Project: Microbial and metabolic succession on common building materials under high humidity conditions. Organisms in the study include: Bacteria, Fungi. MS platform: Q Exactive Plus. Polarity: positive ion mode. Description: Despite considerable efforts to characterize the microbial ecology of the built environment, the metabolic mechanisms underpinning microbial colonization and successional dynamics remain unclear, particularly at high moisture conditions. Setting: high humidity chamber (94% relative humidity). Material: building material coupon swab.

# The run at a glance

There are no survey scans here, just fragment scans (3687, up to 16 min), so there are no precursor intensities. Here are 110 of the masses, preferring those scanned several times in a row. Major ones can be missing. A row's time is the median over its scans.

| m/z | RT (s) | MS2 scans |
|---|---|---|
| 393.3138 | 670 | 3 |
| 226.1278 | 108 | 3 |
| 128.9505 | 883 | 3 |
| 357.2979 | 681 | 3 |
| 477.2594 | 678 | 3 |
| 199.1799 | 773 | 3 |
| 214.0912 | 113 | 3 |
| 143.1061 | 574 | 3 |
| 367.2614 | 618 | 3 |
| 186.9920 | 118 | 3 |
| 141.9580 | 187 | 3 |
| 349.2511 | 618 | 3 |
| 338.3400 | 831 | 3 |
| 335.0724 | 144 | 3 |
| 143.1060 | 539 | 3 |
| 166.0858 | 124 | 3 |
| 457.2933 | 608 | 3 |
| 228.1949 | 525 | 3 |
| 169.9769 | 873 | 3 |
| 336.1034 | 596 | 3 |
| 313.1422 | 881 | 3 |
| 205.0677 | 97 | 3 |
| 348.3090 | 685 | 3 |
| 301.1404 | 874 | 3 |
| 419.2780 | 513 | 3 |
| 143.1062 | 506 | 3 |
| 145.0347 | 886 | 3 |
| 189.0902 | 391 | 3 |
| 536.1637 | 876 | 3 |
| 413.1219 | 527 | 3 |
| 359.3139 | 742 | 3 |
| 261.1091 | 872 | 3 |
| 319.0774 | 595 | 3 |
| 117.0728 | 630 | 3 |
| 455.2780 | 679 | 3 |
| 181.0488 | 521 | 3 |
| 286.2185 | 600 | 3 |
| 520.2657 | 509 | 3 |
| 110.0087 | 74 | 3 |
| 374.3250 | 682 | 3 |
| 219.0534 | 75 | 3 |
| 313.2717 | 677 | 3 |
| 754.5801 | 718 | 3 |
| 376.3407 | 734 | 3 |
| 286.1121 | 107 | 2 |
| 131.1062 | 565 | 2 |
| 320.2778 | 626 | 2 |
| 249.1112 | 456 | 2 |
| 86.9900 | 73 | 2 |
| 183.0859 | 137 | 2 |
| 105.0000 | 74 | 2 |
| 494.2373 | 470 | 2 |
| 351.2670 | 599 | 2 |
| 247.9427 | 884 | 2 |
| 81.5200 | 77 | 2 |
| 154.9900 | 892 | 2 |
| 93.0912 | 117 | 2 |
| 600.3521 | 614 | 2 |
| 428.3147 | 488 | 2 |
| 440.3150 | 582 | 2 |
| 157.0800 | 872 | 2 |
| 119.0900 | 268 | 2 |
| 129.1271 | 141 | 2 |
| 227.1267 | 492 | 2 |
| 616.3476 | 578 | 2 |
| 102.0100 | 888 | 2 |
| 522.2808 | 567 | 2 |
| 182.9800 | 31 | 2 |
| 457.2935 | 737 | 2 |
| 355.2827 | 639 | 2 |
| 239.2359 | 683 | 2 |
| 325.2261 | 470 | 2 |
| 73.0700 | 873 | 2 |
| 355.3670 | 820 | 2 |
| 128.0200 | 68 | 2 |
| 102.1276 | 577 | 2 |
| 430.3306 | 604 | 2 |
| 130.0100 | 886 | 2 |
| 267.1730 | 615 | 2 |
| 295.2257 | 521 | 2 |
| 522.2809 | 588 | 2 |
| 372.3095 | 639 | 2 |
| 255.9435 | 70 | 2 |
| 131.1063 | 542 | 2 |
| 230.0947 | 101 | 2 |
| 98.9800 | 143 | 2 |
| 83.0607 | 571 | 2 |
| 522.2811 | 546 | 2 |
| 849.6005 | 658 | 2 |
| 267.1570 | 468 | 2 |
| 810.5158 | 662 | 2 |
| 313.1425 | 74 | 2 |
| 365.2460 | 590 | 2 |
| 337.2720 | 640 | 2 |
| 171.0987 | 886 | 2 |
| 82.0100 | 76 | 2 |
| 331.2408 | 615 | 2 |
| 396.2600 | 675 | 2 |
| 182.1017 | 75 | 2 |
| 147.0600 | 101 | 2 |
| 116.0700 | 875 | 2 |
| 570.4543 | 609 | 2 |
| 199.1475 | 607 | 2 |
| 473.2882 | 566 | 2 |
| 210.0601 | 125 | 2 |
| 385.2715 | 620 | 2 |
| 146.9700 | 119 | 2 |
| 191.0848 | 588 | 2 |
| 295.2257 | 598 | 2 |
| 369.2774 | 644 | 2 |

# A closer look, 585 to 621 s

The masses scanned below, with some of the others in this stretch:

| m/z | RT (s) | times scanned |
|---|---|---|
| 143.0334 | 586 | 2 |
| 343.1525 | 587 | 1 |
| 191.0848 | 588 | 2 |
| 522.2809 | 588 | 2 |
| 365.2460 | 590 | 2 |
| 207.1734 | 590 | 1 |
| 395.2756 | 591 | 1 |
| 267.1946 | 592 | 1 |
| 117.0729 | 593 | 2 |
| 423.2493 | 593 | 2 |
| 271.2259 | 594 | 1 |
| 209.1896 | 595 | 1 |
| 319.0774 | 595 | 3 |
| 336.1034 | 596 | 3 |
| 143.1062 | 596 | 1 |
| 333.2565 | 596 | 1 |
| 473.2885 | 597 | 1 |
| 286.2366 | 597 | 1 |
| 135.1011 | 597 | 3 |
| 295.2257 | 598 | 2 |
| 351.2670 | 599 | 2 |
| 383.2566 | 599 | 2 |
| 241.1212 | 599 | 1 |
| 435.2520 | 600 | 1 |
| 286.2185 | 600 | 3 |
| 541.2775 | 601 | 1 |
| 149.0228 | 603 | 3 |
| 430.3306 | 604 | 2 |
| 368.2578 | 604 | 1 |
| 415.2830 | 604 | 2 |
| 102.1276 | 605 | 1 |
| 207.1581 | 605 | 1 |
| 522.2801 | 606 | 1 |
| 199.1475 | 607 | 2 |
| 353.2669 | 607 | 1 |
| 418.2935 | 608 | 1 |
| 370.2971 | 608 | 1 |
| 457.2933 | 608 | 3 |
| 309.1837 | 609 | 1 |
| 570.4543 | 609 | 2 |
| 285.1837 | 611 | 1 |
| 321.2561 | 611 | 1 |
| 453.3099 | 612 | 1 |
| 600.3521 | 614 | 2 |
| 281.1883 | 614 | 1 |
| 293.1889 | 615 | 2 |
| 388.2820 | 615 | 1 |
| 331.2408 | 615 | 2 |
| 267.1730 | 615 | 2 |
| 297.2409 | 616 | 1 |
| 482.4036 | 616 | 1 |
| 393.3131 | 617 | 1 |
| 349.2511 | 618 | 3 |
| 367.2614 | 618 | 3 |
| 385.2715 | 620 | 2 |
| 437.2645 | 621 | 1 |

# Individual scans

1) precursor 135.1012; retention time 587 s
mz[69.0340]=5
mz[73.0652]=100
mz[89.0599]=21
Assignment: [M+H]+ of C6H14O3, probably 2-(2-Ethoxyethoxy)ethanol, CCOCCOCCO. (p = 0.80).
Fragment ions: m/z 89.0599 C4H9O2+ (C2H6O lost); m/z 73.0652 C4H9O+ (C2H6O2 lost); m/z 69.0340 C4H5O+
Candidates for C6H14O3 [M+H]+, with the chance of each: 2-(2-Ethoxyethoxy)ethanol, CCOCCOCCO: 80%; none of these: 20%

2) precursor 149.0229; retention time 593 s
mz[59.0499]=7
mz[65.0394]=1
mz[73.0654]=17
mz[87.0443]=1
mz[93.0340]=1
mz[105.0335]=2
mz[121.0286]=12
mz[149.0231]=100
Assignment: Ion formula C8H5O3+; adduct and structure open.

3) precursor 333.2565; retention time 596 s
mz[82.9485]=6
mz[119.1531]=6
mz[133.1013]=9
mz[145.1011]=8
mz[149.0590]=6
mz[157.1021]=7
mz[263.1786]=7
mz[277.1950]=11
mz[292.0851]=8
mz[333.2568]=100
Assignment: Ion formula C25H33+; adduct and structure open. This ion alone may not settle the call. (p = 0.97).
Fragment ions: m/z 333.2568 C25H33+ (precursor); m/z 277.1950 C21H25+ (C4H8 lost); m/z 263.1786 C20H23+ (C5H10 lost); m/z 157.1021 C12H13+ (C13H20 lost); m/z 145.1011 C11H13+ (C14H20 lost); m/z 133.1013 C10H13+

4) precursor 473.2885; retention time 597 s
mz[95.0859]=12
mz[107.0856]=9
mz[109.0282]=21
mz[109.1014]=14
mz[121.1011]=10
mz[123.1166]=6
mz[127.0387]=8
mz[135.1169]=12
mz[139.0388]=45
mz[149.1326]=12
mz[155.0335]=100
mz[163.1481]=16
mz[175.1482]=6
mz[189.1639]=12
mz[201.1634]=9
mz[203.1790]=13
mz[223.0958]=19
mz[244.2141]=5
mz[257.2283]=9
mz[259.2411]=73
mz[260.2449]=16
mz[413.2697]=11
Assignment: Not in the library, but it fragments like Chevalone C (CC(=O)OC1CCC2(C)C(CCC3(C)C4Cc5c(oc(C)cc5=O)OC4(C)CCC32)C1(C)C) offset by +15.9949 = +O. 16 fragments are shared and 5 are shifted. Ion C28H41O6+, neutral C28H40O6. The formula is firmer than the structure.
Fragment ions: m/z 413.2697 C26H37O4+ (C2H4O2 lost); m/z 259.2411 C19H31+; m/z 223.0958 C12H15O4+; m/z 203.1790 C15H23+; m/z 189.1639 C14H21+; m/z 175.1482 C13H19+; m/z 163.1481 C12H19+; m/z 155.0335 C7H7O4+; m/z 149.1326 C11H17+; m/z 139.0388 C7H7O3+; m/z 135.1169 C10H15+; m/z 127.0387 C6H7O3+; m/z 123.1166 C9H15+; m/z 121.1011 C9H13+; m/z 109.1014 C8H13+; m/z 107.0856 C8H11+; m/z 95.0859 C7H11+

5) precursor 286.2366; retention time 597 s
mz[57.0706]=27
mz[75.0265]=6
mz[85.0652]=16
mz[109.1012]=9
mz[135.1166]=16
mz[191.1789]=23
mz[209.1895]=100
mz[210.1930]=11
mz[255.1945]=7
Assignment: Likely formula C16H28O3 ([M+NH4]+, ion C16H32NO3+). (p = 0.94).
Fragment ions: m/z 255.1945 C15H27O3+ (CH5N lost); m/z 209.1895 C14H25O+ (C2H7NO2 lost); m/z 191.1789 C14H23+; m/z 135.1166 C10H15+; m/z 109.1012 C8H13+ (C8H19NO3 lost); m/z 85.0652 C5H9O+; m/z 57.0706 C4H9+

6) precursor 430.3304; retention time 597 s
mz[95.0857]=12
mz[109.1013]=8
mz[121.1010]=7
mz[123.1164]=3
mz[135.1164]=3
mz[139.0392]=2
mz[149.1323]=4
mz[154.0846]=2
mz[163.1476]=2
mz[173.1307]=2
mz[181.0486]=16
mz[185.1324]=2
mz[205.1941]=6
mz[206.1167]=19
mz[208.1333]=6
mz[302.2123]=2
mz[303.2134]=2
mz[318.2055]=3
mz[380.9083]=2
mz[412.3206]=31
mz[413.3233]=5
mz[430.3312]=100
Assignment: Likely formula C27H43NO3 ([M+H]+, ion C27H44NO3+). (p = 0.76).
Fragment ions: m/z 430.3312 C27H44NO3+ (precursor); m/z 412.3206 C27H42NO2+ (H2O lost); m/z 318.2055 C19H28NO3+ (C8H16 lost); m/z 302.2123 C19H28NO2+ (C8H16O lost); m/z 208.1333 C12H18NO2+; m/z 206.1167 C12H16NO2+; m/z 205.1941 C15H25+; m/z 185.1324 C14H17+; m/z 163.1476 C12H19+; m/z 149.1323 C11H17+; m/z 139.0392 C7H7O3+; m/z 135.1164 C10H15+; m/z 123.1164 C9H15+; m/z 121.1010 C9H13+; m/z 109.1013 C8H13+; m/z 95.0857 C7H11+

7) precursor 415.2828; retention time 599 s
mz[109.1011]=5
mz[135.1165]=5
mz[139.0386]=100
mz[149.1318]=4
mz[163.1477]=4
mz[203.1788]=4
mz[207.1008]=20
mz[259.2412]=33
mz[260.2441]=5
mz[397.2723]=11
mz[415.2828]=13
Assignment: Ion formula C26H39O4+; adduct and structure open. (p = 1.00).
Fragment ions: m/z 415.2828 C26H39O4+ (precursor); m/z 397.2723 C26H37O3+ (H2O lost); m/z 259.2412 C19H31+ (C7H8O4 lost); m/z 207.1008 C12H15O3+; m/z 203.1788 C15H23+; m/z 163.1477 C12H19+; m/z 149.1318 C11H17+; m/z 139.0386 C7H7O3+; m/z 135.1165 C10H15+; m/z 109.1011 C8H13+

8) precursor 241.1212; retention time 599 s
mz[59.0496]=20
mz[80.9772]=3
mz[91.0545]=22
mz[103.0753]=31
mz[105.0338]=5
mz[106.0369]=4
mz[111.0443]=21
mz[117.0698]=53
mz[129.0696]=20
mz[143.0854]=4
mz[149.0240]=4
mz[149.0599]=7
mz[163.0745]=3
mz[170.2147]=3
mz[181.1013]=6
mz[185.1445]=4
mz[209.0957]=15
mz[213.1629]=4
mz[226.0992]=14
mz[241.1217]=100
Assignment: Ion formula C16H17O2+; adduct and structure open. (p = 1.00).
Fragment ions: m/z 241.1217 C16H17O2+ (precursor); m/z 226.0992 C15H14O2+•; m/z 209.0957 C15H13O+ (CH4O lost); m/z 181.1013 C14H13+ (C2H4O2 lost); m/z 163.0745 C10H11O2+ (C6H6 lost); m/z 149.0599 C9H9O2+ (C7H8 lost); m/z 143.0854 C11H11+ (C5H6O2 lost); m/z 129.0696 C10H9+ (C6H8O2 lost); m/z 117.0698 C9H9+ (C7H8O2 lost); m/z 111.0443 C6H7O2+ (C10H10 lost); m/z 105.0338 C7H5O+ (C9H12O lost); m/z 103.0753 C5H11O2+ (C11H6 lost); m/z 91.0545 C7H7+ (C9H10O2 lost); m/z 59.0496 C3H7O+ (C13H10O lost)

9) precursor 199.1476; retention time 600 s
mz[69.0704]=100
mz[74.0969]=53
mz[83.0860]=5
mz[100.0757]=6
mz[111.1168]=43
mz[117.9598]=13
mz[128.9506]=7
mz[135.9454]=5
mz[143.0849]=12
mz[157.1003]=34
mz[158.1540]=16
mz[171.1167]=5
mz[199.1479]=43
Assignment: Ion formula C15H19+; adduct and structure open. (p = 0.98).
Fragment ions: m/z 199.1479 C15H19+ (precursor); m/z 171.1167 C13H15+ (C2H4 lost); m/z 157.1003 C12H13+ (C3H6 lost); m/z 143.0849 C11H11+ (C4H8 lost); m/z 111.1168 C8H15+ (C7H4 lost); m/z 83.0860 C6H11+ (C9H8 lost); m/z 69.0704 C5H9+ (C10H10 lost)

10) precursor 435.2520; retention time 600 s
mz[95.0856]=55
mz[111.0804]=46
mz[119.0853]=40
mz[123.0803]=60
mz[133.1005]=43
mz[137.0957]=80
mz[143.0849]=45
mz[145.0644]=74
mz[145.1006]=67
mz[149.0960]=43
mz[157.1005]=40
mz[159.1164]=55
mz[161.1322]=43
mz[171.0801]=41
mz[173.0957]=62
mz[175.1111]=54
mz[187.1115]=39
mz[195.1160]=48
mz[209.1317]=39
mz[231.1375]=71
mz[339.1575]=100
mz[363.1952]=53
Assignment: Ion formula C28H35O4+; adduct and structure open. (p = 0.97).
Fragment ions: m/z 363.1952 C24H27O3+ (C4H8O lost); m/z 339.1575 C21H23O4+ (C7H12 lost); m/z 231.1375 C15H19O2+; m/z 209.1317 C16H17+; m/z 195.1160 C15H15+; m/z 187.1115 C13H15O+; m/z 175.1111 C12H15O+; m/z 173.0957 C12H13O+; m/z 171.0801 C12H11O+; m/z 161.1322 C12H17+; m/z 159.1164 C12H15+; m/z 157.1005 C12H13+; m/z 149.0960 C10H13O+; m/z 145.1006 C11H13+; m/z 145.0644 C10H9O+; m/z 143.0849 C11H11+; m/z 137.0957 C9H13O+; m/z 133.1005 C10H13+; m/z 123.0803 C8H11O+; m/z 119.0853 C9H11+; m/z 111.0804 C7H11O+; m/z 95.0856 C7H11+

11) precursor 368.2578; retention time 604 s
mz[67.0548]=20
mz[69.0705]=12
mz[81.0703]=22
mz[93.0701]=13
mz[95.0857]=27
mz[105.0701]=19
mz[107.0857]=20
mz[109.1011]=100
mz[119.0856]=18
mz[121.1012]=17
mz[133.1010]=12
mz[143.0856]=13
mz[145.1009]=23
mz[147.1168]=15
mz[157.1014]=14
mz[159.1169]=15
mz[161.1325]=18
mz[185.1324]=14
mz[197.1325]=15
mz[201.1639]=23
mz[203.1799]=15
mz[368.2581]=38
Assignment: Best ion formula, uncertain: C24H34NO2+. (p = 0.78).
Fragment ions: m/z 368.2581 C24H34NO2+ (precursor); m/z 203.1799 C15H23+ (C9H11NO2 lost); m/z 201.1639 C15H21+ (C9H13NO2 lost); m/z 197.1325 C15H17+ (C9H17NO2 lost); m/z 185.1324 C14H17+ (C10H17NO2 lost); m/z 161.1325 C12H17+; m/z 159.1169 C12H15+; m/z 157.1014 C12H13+; m/z 147.1168 C11H15+; m/z 145.1009 C11H13+; m/z 143.0856 C11H11+; m/z 133.1010 C10H13+; m/z 121.1012 C9H13+; m/z 119.0856 C9H11+; m/z 109.1011 C8H13+; m/z 107.0857 C8H11+; m/z 105.0701 C8H9+; m/z 95.0857 C7H11+; m/z 93.0701 C7H9+; m/z 81.0703 C6H9+; m/z 69.0705 C5H9+; m/z 67.0548 C5H7+

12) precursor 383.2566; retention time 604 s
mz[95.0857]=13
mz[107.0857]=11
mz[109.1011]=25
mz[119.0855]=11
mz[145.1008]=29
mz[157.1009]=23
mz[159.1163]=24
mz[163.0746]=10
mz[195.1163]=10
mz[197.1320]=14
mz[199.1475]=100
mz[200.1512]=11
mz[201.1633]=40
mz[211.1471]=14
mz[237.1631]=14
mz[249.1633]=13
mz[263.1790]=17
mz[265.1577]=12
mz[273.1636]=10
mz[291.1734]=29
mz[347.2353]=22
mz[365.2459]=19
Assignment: Ion formula C25H35O3+; adduct and structure open. (p = 1.00).
Fragment ions: m/z 365.2459 C25H33O2+ (H2O lost); m/z 347.2353 C25H31O+ (2 H2O lost); m/z 265.1577 C19H21O+ (C6H14O2 lost); m/z 263.1790 C20H23+ (C5H12O3 lost); m/z 249.1633 C19H21+ (C6H14O3 lost); m/z 237.1631 C18H21+ (C7H14O3 lost); m/z 211.1471 C16H19+ (C9H16O3 lost); m/z 201.1633 C15H21+ (C10H14O3 lost); m/z 199.1475 C15H19+ (C10H16O3 lost); m/z 197.1320 C15H17+ (C10H18O3 lost); m/z 195.1163 C15H15+ (C10H20O3 lost); m/z 163.0746 C10H11O2+; m/z 159.1163 C12H15+; m/z 157.1009 C12H13+; m/z 145.1008 C11H13+; m/z 119.0855 C9H11+; m/z 109.1011 C8H13+; m/z 107.0857 C8H11+; m/z 95.0857 C7H11+

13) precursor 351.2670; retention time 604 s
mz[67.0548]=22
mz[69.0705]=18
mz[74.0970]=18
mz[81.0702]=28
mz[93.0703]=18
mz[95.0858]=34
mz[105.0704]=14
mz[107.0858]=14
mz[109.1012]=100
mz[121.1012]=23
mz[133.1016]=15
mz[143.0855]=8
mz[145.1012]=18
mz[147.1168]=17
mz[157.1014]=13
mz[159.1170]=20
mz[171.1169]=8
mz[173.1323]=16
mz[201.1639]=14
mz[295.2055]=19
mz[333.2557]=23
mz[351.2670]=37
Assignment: Ion formula C25H35O+; adduct and structure open. (p = 1.00). Likely class: Prenol lipids.
Fragment ions: m/z 351.2670 C25H35O+ (precursor); m/z 333.2557 C25H33+ (H2O lost); m/z 295.2055 C21H27O+ (C4H8 lost); m/z 201.1639 C15H21+ (C10H14O lost); m/z 173.1323 C13H17+ (C12H18O lost); m/z 171.1169 C13H15+ (C12H20O lost); m/z 159.1170 C12H15+ (C13H20O lost); m/z 157.1014 C12H13+ (C13H22O lost); m/z 147.1168 C11H15+; m/z 145.1012 C11H13+; m/z 143.0855 C11H11+; m/z 133.1016 C10H13+; m/z 121.1012 C9H13+; m/z 109.1012 C8H13+; m/z 107.0858 C8H11+; m/z 105.0704 C8H9+; m/z 95.0858 C7H11+; m/z 93.0703 C7H9+; m/z 81.0702 C6H9+; m/z 69.0705 C5H9+; m/z 67.0548 C5H7+

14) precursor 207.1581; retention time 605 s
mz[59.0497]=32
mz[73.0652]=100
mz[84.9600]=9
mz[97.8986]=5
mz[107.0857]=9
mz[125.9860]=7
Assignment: Likely formula C10H22O4 ([M+H]+, ion C10H23O4+). (p = 0.98).
Fragment ions: m/z 107.0857 C8H11+; m/z 73.0652 C4H9O+ (C6H14O3 lost); m/z 59.0497 C3H7O+ (C7H16O3 lost)
Candidates for C10H22O4 [M+H]+, with the chance of each: COCC(C)OCC(C)OCC(C)O: 44%; 2-[2-(2-methoxypropoxy)propoxy]propan-1-ol, COC(C)COC(C)COC(C)CO: 4%; none of these: 52%

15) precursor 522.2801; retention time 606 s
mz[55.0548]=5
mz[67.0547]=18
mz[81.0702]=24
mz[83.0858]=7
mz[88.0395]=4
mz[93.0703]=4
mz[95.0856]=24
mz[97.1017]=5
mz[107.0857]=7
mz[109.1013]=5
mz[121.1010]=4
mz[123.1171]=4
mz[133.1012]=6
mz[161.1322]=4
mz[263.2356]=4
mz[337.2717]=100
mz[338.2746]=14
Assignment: Ion formula C24H45NO9P+; adduct and structure open. (p = 0.99).
Fragment ions: m/z 337.2717 C21H37O3+ (C3H8NO6P lost); m/z 263.2356 C18H31O+; m/z 161.1322 C12H17+; m/z 133.1012 C10H13+; m/z 123.1171 C9H15+; m/z 121.1010 C9H13+; m/z 109.1013 C8H13+; m/z 107.0857 C8H11+; m/z 97.1017 C7H13+; m/z 95.0856 C7H11+; m/z 93.0703 C7H9+; m/z 88.0395 C3H6NO2+; m/z 83.0858 C6H11+; m/z 81.0702 C6H9+; m/z 67.0547 C5H7+; m/z 55.0548 C4H7+

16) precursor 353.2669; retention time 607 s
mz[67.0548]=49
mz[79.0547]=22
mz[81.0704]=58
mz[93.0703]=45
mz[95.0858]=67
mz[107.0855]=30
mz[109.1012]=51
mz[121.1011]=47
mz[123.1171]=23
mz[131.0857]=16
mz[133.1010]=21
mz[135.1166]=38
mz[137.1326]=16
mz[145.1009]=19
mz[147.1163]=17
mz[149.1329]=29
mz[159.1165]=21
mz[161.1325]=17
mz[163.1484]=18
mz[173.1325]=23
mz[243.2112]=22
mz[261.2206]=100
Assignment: [M+H]+ of MG 18:3, C21H36O4. (p = 0.93).
Fragment ions: m/z 261.2206 C18H29O+ (C3H8O3 lost); m/z 243.2112 C18H27+; m/z 173.1325 C13H17+; m/z 163.1484 C12H19+ (C9H18O4 lost); m/z 161.1325 C12H17+ (C9H20O4 lost); m/z 159.1165 C12H15+; m/z 149.1329 C11H17+; m/z 147.1163 C11H15+; m/z 145.1009 C11H13+; m/z 137.1326 C10H17+; m/z 135.1166 C10H15+; m/z 133.1010 C10H13+; m/z 131.0857 C10H11+; m/z 123.1171 C9H15+; m/z 121.1011 C9H13+; m/z 109.1012 C8H13+; m/z 107.0855 C8H11+; m/z 95.0858 C7H11+; m/z 93.0703 C7H9+; m/z 81.0704 C6H9+; m/z 79.0547 C6H7+; m/z 67.0548 C5H7+

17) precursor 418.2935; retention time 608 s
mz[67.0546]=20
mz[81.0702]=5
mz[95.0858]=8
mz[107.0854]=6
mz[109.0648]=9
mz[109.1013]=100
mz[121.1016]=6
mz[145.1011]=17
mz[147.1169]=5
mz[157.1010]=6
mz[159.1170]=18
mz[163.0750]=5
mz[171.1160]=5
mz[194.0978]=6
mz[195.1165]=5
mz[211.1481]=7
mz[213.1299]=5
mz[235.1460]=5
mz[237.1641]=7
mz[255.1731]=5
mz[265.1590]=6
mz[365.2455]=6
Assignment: Tentatively Ophiobolin A, CC(C)=CC1CC(C)C2(CCC3(C)CC4C(C(=O)CC4(C)O)C(C=O)=CCC32)O1 (C25H36O4, [M+NH4]+). (p = 0.69).
Fragment ions: m/z 365.2455 C25H33O2+ (2 H2O + NH3 lost); m/z 255.1731 C18H23O+ (C7H17NO3 lost); m/z 211.1481 C16H19+; m/z 195.1165 C15H15+; m/z 171.1160 C13H15+; m/z 163.0750 C10H11O2+; m/z 159.1170 C12H15+; m/z 157.1010 C12H13+; m/z 147.1169 C11H15+; m/z 145.1011 C11H13+; m/z 121.1016 C9H13+; m/z 109.1013 C8H13+; m/z 109.0648 C7H9O+; m/z 107.0854 C8H11+; m/z 95.0858 C7H11+; m/z 81.0702 C6H9+; m/z 67.0546 C5H7+
Candidates for C25H36O4 [M+NH4]+, with the chance of each: Ophiobolin A, CC(C)=CC1CC(C)C2(CCC3(C)CC4C(C(=O)CC4(C)O)C(C=O)=CCC32)O1: 69%; Bipolarin C, CC(C)=CC1CC(C)C2(CCC3(C)CC4C(C)=CC(=O)C4C(CO)=CC(O)C32)O1: 3%; none of these: 28%

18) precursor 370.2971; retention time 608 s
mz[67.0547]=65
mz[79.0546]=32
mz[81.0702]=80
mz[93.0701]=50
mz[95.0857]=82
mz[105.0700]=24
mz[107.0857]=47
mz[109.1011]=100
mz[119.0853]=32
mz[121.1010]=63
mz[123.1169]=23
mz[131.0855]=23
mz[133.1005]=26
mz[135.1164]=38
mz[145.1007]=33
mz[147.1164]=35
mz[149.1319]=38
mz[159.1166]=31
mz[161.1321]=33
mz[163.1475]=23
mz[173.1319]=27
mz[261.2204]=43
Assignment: Likely formula C21H36O4 ([M+NH4]+, ion C21H40NO4+). (p = 0.93).
Fragment ions: m/z 261.2204 C18H29O+; m/z 173.1319 C13H17+; m/z 163.1475 C12H19+; m/z 161.1321 C12H17+; m/z 159.1166 C12H15+; m/z 149.1319 C11H17+; m/z 147.1164 C11H15+; m/z 145.1007 C11H13+; m/z 135.1164 C10H15+; m/z 133.1005 C10H13+; m/z 131.0855 C10H11+; m/z 123.1169 C9H15+; m/z 121.1010 C9H13+; m/z 119.0853 C9H11+; m/z 109.1011 C8H13+; m/z 107.0857 C8H11+; m/z 105.0700 C8H9+; m/z 95.0857 C7H11+; m/z 93.0701 C7H9+; m/z 81.0702 C6H9+; m/z 79.0546 C6H7+; m/z 67.0547 C5H7+

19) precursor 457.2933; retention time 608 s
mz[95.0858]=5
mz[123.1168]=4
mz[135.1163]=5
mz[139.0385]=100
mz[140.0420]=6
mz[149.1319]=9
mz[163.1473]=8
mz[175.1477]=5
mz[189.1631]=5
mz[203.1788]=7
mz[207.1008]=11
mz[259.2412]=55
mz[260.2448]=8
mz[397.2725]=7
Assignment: Likely formula C28H40O5 ([M+H]+, ion C28H41O5+). (p = 0.87).
Fragment ions: m/z 397.2725 C26H37O3+ (C2H4O2 lost); m/z 259.2412 C19H31+ (C9H10O5 lost); m/z 207.1008 C12H15O3+; m/z 203.1788 C15H23+; m/z 189.1631 C14H21+; m/z 175.1477 C13H19+; m/z 163.1473 C12H19+; m/z 149.1319 C11H17+; m/z 139.0385 C7H7O3+; m/z 135.1163 C10H15+; m/z 123.1168 C9H15+; m/z 95.0858 C7H11+

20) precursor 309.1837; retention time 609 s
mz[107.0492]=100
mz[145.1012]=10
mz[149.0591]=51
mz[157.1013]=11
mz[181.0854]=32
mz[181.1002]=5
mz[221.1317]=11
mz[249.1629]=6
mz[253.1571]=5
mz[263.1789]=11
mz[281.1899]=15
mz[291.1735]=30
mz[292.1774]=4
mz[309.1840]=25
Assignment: Ion formula C21H25O2+; adduct and structure open. (p = 0.98).
Fragment ions: m/z 309.1840 C21H25O2+ (precursor); m/z 291.1735 C21H23O+ (H2O lost); m/z 281.1899 C20H25O+ (CO lost); m/z 263.1789 C20H23+ (CH2O2 lost); m/z 253.1571 C18H21O+ (C3H4O lost); m/z 249.1629 C19H21+ (C2H4O2 lost); m/z 221.1317 C17H17+ (C4H8O2 lost); m/z 181.1002 C14H13+ (C7H12O2 lost); m/z 157.1013 C12H13+ (C9H12O2 lost); m/z 149.0591 C9H9O2+ (C12H16 lost); m/z 145.1012 C11H13+ (C10H12O2 lost); m/z 107.0492 C7H7O+

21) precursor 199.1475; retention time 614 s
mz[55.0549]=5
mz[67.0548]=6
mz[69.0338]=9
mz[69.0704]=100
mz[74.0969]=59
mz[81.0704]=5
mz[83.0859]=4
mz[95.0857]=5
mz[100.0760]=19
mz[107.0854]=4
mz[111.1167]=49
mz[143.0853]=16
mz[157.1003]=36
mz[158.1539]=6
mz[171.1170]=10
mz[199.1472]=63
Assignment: Ion formula C15H19+; adduct and structure open. (p = 0.98).
Fragment ions: m/z 199.1472 C15H19+ (precursor); m/z 171.1170 C13H15+ (C2H4 lost); m/z 157.1003 C12H13+ (C3H6 lost); m/z 143.0853 C11H11+ (C4H8 lost); m/z 111.1167 C8H15+ (C7H4 lost); m/z 107.0854 C8H11+ (C7H8 lost); m/z 95.0857 C7H11+ (C8H8 lost); m/z 83.0859 C6H11+ (C9H8 lost); m/z 81.0704 C6H9+ (C9H10 lost); m/z 69.0704 C5H9+ (C10H10 lost); m/z 67.0548 C5H7+ (C10H12 lost); m/z 55.0549 C4H7+ (C11H12 lost)

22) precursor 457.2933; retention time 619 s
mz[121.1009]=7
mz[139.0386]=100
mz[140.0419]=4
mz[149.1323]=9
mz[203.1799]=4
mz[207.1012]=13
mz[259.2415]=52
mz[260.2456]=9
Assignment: Likely formula C28H40O5 ([M+H]+, ion C28H41O5+). (p = 0.88).
Fragment ions: m/z 259.2415 C19H31+ (C9H10O5 lost); m/z 207.1012 C12H15O3+; m/z 203.1799 C15H23+; m/z 149.1323 C11H17+; m/z 139.0386 C7H7O3+; m/z 121.1009 C9H13+

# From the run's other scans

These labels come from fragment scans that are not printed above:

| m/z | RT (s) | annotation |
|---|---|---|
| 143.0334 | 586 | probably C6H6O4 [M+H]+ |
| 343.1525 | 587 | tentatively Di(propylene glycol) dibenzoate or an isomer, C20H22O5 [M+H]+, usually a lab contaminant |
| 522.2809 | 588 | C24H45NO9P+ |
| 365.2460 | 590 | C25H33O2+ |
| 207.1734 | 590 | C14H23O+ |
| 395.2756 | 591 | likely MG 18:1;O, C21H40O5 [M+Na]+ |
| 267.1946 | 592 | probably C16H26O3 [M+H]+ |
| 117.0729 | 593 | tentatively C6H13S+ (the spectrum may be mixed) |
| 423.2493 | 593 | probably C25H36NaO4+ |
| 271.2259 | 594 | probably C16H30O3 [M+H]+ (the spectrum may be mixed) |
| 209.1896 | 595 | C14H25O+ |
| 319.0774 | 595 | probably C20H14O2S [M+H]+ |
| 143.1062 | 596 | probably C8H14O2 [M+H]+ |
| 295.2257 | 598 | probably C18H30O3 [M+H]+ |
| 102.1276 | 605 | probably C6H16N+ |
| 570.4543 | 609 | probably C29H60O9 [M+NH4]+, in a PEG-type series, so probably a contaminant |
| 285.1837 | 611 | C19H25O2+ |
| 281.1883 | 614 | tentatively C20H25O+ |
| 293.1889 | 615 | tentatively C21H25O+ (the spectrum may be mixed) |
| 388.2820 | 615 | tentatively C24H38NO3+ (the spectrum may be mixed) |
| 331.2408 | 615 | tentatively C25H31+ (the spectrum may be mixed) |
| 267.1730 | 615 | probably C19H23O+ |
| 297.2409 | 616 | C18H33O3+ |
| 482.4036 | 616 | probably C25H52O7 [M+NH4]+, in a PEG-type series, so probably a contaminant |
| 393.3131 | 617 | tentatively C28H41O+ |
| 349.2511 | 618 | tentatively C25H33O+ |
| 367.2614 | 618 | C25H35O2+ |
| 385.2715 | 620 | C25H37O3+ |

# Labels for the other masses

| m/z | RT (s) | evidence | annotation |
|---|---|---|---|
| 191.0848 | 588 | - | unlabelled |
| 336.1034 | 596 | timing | probably [M+NH4]+ of the molecule that gives 319.0774 (C20H14O2S) |
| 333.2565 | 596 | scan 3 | probably C25H33+ |
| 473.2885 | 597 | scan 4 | C28H41O6+ |
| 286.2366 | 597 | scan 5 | probably C16H28O3 [M+NH4]+ |
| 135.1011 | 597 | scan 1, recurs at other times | likely 2-(2-Ethoxyethoxy)ethanol, C6H14O3 [M+H]+, usually a lab contaminant (perhaps background, or a peak's tail) |
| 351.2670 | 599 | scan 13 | C25H35O+ |
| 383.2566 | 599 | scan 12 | C25H35O3+ |
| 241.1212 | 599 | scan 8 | C16H17O2+ |
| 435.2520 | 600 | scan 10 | C28H35O4+ |
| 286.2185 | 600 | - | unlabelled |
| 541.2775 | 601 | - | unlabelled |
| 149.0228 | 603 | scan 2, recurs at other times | probably C8H5O3+ (perhaps background, or a peak's tail) |
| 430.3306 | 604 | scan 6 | probably C27H43NO3 [M+H]+ |
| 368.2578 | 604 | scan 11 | tentatively C24H34NO2+ |
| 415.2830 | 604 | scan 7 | C26H39O4+ |
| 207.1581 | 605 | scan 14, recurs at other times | probably C10H22O4 [M+H]+ (perhaps background, or a peak's tail) |
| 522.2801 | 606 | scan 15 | C24H45NO9P+ |
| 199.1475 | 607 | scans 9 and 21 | C15H19+ |
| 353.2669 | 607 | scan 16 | MG 18:3, C21H36O4 [M+H]+ |
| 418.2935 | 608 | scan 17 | tentatively Ophiobolin A, C25H36O4 [M+NH4]+ |
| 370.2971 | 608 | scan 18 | probably C21H36O4 [M+NH4]+ |
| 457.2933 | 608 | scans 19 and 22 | probably C28H40O5 [M+H]+ |
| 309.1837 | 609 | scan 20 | C21H25O2+ |
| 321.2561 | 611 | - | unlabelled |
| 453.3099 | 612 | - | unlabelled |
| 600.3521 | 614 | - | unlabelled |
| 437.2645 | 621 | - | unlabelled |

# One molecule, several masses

- At 595 s, 2 masses probably come from one molecule, C20H14O2S: 319.0774 [M+H]+ and 336.1034 [M+NH4]+.